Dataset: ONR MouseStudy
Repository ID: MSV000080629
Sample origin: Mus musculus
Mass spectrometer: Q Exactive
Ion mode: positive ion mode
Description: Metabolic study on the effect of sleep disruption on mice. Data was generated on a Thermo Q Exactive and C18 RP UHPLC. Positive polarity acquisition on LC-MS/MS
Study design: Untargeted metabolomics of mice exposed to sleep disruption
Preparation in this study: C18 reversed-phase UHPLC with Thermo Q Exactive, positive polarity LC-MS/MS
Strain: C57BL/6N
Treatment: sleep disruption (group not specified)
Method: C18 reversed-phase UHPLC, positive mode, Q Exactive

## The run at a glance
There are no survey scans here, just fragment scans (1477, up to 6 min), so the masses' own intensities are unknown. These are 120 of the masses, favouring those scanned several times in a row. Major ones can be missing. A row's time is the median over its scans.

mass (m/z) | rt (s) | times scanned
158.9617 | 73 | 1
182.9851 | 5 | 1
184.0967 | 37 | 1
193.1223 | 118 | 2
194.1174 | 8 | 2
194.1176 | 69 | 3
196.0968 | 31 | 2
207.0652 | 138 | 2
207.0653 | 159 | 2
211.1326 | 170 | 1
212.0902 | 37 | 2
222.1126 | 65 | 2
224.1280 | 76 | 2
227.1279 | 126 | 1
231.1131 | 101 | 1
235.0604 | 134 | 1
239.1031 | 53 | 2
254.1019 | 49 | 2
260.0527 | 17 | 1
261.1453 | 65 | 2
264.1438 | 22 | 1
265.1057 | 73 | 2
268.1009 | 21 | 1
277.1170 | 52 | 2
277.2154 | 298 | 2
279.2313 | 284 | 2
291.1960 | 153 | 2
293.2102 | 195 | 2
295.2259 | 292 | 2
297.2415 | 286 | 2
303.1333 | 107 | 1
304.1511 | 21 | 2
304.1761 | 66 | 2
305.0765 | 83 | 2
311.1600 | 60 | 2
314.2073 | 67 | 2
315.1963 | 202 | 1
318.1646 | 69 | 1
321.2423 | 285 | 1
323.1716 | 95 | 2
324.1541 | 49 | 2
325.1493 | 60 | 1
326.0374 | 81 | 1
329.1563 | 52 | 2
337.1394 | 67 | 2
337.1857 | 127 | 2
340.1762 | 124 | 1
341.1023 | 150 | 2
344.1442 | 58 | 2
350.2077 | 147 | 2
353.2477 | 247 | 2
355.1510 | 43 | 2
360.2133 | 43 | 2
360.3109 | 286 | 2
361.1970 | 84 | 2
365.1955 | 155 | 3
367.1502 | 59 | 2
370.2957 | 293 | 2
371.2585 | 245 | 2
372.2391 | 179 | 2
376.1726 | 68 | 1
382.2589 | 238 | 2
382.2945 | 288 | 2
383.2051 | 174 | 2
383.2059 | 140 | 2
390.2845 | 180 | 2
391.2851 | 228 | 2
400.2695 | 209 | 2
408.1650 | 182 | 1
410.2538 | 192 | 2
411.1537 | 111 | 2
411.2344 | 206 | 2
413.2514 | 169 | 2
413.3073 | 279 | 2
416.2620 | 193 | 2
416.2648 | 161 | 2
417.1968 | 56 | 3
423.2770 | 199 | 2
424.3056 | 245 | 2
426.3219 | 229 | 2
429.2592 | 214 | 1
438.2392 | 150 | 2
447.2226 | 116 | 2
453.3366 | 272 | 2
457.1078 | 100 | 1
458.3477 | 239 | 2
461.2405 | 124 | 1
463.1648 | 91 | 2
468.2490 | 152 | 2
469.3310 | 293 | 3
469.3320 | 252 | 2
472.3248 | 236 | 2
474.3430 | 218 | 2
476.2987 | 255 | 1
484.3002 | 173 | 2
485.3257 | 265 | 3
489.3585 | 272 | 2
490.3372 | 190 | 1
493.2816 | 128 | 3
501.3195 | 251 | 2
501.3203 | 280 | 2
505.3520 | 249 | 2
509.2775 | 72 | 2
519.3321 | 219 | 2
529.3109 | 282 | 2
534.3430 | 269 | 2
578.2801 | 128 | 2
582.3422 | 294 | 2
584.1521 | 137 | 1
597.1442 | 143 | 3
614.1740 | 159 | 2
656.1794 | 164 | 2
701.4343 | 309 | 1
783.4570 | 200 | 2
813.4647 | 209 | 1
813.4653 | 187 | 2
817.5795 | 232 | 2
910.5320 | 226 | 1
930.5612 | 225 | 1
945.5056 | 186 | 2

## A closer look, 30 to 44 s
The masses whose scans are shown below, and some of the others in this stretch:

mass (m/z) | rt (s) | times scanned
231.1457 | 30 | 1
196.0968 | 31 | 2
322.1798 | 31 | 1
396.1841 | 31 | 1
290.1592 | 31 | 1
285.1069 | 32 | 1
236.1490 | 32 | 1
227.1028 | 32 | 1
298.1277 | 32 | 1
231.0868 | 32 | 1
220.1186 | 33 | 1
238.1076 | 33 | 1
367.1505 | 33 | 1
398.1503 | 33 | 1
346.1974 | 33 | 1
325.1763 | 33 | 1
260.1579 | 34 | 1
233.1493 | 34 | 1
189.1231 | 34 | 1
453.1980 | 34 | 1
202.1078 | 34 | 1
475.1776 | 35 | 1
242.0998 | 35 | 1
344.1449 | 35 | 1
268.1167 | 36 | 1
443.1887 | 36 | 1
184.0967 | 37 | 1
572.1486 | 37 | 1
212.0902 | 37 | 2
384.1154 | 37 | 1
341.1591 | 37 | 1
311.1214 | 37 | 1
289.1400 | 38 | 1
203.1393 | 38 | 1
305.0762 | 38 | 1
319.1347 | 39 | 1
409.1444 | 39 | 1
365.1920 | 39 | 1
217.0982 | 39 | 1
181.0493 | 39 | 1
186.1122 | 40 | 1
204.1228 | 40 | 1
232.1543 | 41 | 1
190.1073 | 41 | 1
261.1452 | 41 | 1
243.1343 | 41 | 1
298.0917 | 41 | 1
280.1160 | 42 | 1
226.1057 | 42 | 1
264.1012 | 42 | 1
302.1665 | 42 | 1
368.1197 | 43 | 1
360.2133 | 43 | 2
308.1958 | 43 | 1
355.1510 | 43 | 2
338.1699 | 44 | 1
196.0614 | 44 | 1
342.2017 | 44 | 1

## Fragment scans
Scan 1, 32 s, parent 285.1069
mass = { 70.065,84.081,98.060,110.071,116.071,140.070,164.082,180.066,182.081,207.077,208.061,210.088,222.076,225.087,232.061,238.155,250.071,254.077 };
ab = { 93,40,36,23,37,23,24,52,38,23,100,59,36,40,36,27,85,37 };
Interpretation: Best ion formula, uncertain: C12H17N2O6+. Estimated probability 0.70.

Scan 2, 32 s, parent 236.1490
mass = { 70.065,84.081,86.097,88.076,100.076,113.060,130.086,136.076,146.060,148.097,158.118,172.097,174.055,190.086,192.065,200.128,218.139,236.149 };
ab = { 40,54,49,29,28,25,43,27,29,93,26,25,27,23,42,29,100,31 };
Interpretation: C10H22NO5+; most likely C10H21NO5 as [M+H]+. No structure assigned. Estimated probability 0.77.
Possible structures for C10H21NO5 [M+H]+ (probability):
N-(2,4,5,6-tetrahydroxyhexyl)butanamide, CCCC(=O)NCC(O)CC(O)C(O)CO 4%
N-(2,3,5,6-tetrahydroxyhexyl)butanamide, CCCC(=O)NCC(O)C(O)CC(O)CO 4%
N-(2,3,4,6-tetrahydroxyhexyl)butanamide, CCCC(=O)NCC(O)C(O)C(O)CCO 3%
other 89%

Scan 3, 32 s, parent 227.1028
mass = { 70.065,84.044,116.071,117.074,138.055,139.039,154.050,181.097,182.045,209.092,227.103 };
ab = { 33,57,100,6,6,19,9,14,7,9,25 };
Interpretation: Ion formula C10H15N2O4+; adduct and structure open. Estimated probability 1.00. Likely class: Carboxylic acids and derivatives.

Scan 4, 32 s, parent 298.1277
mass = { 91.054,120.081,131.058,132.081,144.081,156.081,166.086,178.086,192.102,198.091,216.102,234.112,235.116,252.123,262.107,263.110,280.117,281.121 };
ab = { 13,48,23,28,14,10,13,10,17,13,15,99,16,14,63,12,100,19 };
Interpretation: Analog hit: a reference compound | O=CC(NC(Cc1ccccc1)C(=O)O)C(O)C(O)C(O)CO | [M+H]+ | delta -30.0106 | -CH2O. 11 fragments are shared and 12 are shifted. So [M+H]+ of C14H19NO6. Treat the relationship as a lead only.

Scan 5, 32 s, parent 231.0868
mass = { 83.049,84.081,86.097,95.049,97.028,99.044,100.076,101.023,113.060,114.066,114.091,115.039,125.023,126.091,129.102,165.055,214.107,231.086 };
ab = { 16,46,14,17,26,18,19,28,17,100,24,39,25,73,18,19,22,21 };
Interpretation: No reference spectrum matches. No confident formula. Precursor loses C5H8O4 to 99.044. Fragments with one fitting formula: 115.039 C5H7O3+, 101.023 C4H5O3+, 84.081 C5H10N+. Possible markers: 84.081 (lysine or pipecolate immonium).

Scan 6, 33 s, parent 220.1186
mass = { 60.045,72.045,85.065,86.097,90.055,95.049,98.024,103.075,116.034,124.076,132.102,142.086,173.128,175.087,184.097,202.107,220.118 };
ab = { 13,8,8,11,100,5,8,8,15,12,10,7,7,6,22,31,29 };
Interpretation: pantothenic acid, C9H17NO5, [M+H]+, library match (level 2). SMILES CC(C)(CO)C(O)C(=O)NCCC(=O)O

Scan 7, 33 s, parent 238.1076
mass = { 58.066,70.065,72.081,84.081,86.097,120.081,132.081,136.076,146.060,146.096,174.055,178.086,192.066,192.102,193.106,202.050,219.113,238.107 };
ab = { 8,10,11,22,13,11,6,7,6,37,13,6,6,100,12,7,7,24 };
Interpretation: [M+H]+ of C12H15NO4; a weak lead is 1-carboxyethylphenylalanine, CC(NC(Cc1ccccc1)C(=O)O)C(=O)O or something close to it. Estimated probability 0.56.
Possible structures for C12H15NO4 [M+H]+ (probability):
1-carboxyethylphenylalanine, CC(NC(Cc1ccccc1)C(=O)O)C(=O)O 46%
other 54%

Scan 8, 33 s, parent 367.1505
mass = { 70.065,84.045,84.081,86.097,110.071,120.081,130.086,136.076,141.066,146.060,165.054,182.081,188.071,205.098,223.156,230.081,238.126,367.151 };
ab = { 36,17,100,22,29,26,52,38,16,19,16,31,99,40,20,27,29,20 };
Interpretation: [M+H]+ of C17H22N2O7; a weak lead is 1-beta-D-Glucopyranosyl-L-tryptophan, NC(Cc1cn(C2OC(CO)C(O)C(O)C2O)c2ccccc12)C(=O)O or something close to it. This scan alone may not settle the call. Estimated probability 0.58.

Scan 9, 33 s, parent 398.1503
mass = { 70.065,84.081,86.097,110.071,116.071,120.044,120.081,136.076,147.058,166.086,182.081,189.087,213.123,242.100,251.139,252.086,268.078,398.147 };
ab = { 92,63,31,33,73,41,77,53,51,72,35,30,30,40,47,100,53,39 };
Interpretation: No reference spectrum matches. No confident formula. Fragments with one fitting formula: 120.081 C8H10N+, 116.071 C5H10NO2+, 86.097 C5H12N+, 84.081 C5H10N+, 70.065 C4H8N+. Possible markers: 120.081 (phenylalanine immonium), 86.097 (leucine or isoleucine immonium), 84.081 (lysine or pipecolate immonium).

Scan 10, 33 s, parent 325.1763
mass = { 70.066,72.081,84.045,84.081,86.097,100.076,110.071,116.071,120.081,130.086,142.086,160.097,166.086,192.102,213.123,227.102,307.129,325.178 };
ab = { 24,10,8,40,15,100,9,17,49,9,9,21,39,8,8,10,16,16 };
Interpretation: Best ion formula, uncertain: C16H25N2O5+. The call may need more than this one scan. Estimated probability 0.70.

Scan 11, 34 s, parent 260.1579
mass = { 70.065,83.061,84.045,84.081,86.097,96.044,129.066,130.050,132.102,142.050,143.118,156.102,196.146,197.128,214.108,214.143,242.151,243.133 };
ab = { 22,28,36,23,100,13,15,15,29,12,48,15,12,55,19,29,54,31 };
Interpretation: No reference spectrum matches. No confident formula. Fragments with one fitting formula: 86.097 C5H12N+. Possible markers: 86.097 (leucine or isoleucine immonium).

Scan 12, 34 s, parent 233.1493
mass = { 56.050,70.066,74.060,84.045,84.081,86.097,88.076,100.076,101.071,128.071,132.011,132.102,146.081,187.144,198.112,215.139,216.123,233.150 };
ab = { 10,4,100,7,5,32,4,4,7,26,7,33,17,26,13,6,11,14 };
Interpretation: C10H21N2O4+; most likely C10H20N2O4 as [M+H]+. No structure assigned. Estimated probability 0.94.

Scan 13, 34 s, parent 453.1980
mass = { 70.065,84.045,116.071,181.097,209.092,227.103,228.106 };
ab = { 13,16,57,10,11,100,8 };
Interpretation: Ion formula C20H29N4O8+; adduct and structure open. Estimated probability 0.93.

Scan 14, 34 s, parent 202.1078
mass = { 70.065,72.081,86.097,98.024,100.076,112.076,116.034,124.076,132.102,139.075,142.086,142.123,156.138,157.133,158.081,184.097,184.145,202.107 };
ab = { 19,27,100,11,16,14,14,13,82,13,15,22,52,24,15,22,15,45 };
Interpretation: C9H16NO4+; most likely C9H15NO4 as [M+H]+. No structure assigned. Estimated probability 0.74.

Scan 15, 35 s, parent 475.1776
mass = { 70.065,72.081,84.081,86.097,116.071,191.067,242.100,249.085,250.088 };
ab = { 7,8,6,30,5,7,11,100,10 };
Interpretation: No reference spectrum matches. No confident formula. Fragments with one fitting formula: 86.097 C5H12N+, 84.081 C5H10N+, 72.081 C4H10N+, 70.065 C4H8N+. Possible markers: 86.097 (leucine or isoleucine immonium).

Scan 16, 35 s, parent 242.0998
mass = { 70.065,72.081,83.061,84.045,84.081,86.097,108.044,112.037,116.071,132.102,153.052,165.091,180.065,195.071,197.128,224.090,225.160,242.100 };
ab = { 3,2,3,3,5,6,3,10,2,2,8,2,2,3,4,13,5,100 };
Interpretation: Comes out with scan 6, and together they fit one molecule, C9H17NO5, as [M+H]+ there and [M+Na]+ here. [M+Na]+ of C9H17NO5; best candidate, uncertain: pantothenic acid, CC(C)(CO)C(O)C(=O)NCCC(=O)O. Estimated probability 0.56.
Possible structures for C9H17NO5 [M+Na]+ (probability):
pantothenic acid, CC(C)(CO)C(O)C(=O)NCCC(=O)O 56%
other 44%

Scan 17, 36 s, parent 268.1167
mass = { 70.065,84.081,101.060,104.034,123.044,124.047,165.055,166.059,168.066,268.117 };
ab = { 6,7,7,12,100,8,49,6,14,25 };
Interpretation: C13H18NO5+; most likely C13H17NO5 as [M+H]+. No structure assigned. Estimated probability 0.79.

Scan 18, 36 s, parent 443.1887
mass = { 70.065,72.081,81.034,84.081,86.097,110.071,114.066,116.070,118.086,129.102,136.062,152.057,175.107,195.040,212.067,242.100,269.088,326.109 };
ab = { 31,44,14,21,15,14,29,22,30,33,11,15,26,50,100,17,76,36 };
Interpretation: C17H27N6O8+; most likely C17H26N6O8 as [M+H]+. No structure assigned. Estimated probability 0.88.

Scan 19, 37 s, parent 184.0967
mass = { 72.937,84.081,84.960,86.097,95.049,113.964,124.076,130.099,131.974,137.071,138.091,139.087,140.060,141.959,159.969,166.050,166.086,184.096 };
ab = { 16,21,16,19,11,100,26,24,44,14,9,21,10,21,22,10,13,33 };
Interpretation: Ion formula C9H14NO3+; adduct and structure open. Some main peaks are unassigned, so the spectrum may be mixed.

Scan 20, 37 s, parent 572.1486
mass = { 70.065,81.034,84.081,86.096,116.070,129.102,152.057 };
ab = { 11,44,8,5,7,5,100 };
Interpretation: [M+H]+ of C20H26N7O11P; a weak lead is Cc1cn(C2CC(O)C(COP(=O)(O)OC3CC(n4cnc5c(=O)[nH]c(N)nc54)OC3CO)O2)c(=O)[nH]c1=O or something close to it. Estimated probability 0.51. Likely class: Pyrimidine nucleotides.
Possible structures for C20H26N7O11P [M+H]+ (probability):
Cc1cn(C2CC(O)C(COP(=O)(O)OC3CC(n4cnc5c(=O)[nH]c(N)nc54)OC3CO)O2)c(=O)[nH]c1=O 14%
Cc1cn(C2CC(OP(=O)(O)OCC3OC(n4cnc5c(=O)[nH]c(N)nc54)CC3O)C(CO)O2)c(=O)[nH]c1=O 13%
other 73%

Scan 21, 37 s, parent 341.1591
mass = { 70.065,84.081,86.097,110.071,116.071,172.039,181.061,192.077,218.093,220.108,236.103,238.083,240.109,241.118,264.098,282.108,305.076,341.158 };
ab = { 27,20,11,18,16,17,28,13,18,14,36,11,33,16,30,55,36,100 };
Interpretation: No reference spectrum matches. No confident formula. Fragments with one fitting formula: 116.071 C5H10NO2+, 86.097 C5H12N+, 84.081 C5H10N+, 70.065 C4H8N+. Possible markers: 86.097 (leucine or isoleucine immonium), 84.081 (lysine or pipecolate immonium), 70.065 (proline immonium).

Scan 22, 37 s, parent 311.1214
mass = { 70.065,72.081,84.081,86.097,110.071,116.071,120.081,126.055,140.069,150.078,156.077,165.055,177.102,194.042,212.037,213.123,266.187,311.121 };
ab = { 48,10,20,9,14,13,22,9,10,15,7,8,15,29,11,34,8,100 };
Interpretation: C12H20N2NaO6+; most likely C12H20N2O6 as [M+Na]+. No structure assigned. Estimated probability 0.93. Likely class: Carboxylic acids and derivatives. This ion alone may not settle the call.

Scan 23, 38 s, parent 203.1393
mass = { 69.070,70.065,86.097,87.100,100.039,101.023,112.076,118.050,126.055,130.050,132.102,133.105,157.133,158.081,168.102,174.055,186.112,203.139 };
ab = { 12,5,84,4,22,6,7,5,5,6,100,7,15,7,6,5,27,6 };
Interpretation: Ion formula C9H19N2O3+; adduct and structure open. Estimated probability 0.99.

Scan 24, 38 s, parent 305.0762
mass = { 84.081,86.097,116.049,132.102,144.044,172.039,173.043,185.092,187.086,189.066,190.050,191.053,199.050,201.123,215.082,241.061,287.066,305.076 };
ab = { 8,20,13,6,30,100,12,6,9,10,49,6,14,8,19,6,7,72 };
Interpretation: Ion formula C14H13N2O6+; adduct and structure open. Estimated probability 1.00.

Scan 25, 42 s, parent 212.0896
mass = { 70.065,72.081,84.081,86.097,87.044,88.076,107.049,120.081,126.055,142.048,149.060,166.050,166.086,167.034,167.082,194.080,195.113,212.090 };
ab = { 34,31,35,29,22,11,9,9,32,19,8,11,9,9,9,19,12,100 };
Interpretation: Best ion formula, uncertain: C8H15NNaO4+. The call may need more than this one scan. Estimated probability 0.58.

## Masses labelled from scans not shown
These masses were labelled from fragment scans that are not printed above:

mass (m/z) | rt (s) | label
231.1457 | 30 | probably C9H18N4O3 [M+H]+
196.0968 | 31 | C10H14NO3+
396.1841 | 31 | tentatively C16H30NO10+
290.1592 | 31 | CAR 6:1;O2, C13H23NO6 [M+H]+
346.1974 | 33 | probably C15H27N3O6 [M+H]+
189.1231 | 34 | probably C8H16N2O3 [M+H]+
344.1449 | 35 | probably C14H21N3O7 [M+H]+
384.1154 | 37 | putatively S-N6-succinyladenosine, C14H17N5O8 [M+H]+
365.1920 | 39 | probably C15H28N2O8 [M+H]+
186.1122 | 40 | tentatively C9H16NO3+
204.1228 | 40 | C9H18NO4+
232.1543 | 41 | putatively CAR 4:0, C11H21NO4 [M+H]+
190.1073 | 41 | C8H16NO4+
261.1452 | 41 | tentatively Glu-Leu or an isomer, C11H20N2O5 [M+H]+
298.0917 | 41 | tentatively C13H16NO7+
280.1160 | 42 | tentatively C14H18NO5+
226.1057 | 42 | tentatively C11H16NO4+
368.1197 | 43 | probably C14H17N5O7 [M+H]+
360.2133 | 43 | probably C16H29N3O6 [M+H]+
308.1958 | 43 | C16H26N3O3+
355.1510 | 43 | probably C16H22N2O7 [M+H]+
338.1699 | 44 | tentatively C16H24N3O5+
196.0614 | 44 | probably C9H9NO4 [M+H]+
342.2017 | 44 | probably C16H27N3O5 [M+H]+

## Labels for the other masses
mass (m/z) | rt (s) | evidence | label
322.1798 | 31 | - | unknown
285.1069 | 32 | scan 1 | tentatively C12H17N2O6+
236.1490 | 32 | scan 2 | probably C10H21NO5 [M+H]+
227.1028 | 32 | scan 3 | C10H15N2O4+
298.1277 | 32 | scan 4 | probably C14H19NO6 [M+H]+
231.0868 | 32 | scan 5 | unknown
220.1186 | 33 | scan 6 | putatively pantothenic acid, C9H17NO5 [M+H]+
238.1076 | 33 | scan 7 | tentatively 1-carboxyethylphenylalanine or an isomer, C12H15NO4 [M+H]+
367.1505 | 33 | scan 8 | tentatively 1-beta-D-Glucopyranosyl-L-tryptophan or an isomer, C17H22N2O7 [M+H]+
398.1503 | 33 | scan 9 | unknown
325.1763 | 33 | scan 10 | tentatively C16H25N2O5+
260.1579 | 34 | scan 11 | unknown
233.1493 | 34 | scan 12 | probably C10H20N2O4 [M+H]+
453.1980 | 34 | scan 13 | C20H29N4O8+
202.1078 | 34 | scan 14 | probably C9H15NO4 [M+H]+
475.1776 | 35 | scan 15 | unknown
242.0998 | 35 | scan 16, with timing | probably [M+Na]+ of the molecule that gives 220.1186 (putatively pantothenic acid)
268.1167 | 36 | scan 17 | probably C13H17NO5 [M+H]+
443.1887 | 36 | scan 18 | probably C17H26N6O8 [M+H]+
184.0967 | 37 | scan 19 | probably C9H14NO3+ (the spectrum may be mixed)
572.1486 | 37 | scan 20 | tentatively Cc1cn(C2CC(O)C(COP(=O)(O)OC3CC(n4cnc5c(=O)[nH]c(N)nc54)OC3CO)O2)c(=O)[nH]c1=O or an isomer, C20H26N7O11P [M+H]+
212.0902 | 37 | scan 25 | tentatively C8H15NNaO4+
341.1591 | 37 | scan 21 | unknown
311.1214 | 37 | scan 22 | probably C12H20N2O6 [M+Na]+
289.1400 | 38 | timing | probably [M+H]+ of the molecule that gives 311.1214 (C12H20N2O6)
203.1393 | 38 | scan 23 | C9H19N2O3+
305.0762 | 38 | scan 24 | C14H13N2O6+
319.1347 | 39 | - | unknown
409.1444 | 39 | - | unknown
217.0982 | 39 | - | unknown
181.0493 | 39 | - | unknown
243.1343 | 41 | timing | probably [M+H-H2O]+ of the molecule that gives 261.1452 (tentatively Glu-Leu or an isomer)
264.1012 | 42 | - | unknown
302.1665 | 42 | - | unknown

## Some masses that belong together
- At 33 s, 2 masses probably come from one molecule, putatively pantothenic acid (C9H17NO5): 220.1186 [M+H]+ and 242.0998 [M+Na]+.
- At 37 s, 2 masses probably come from one molecule, C12H20N2O6: 311.1214 [M+Na]+ and 289.1400 [M+H]+.
- At 41 s, 2 masses probably come from one molecule, tentatively Glu-Leu or an isomer (C11H20N2O5): 261.1452 [M+H]+ and 243.1343 [M+H-H2O]+.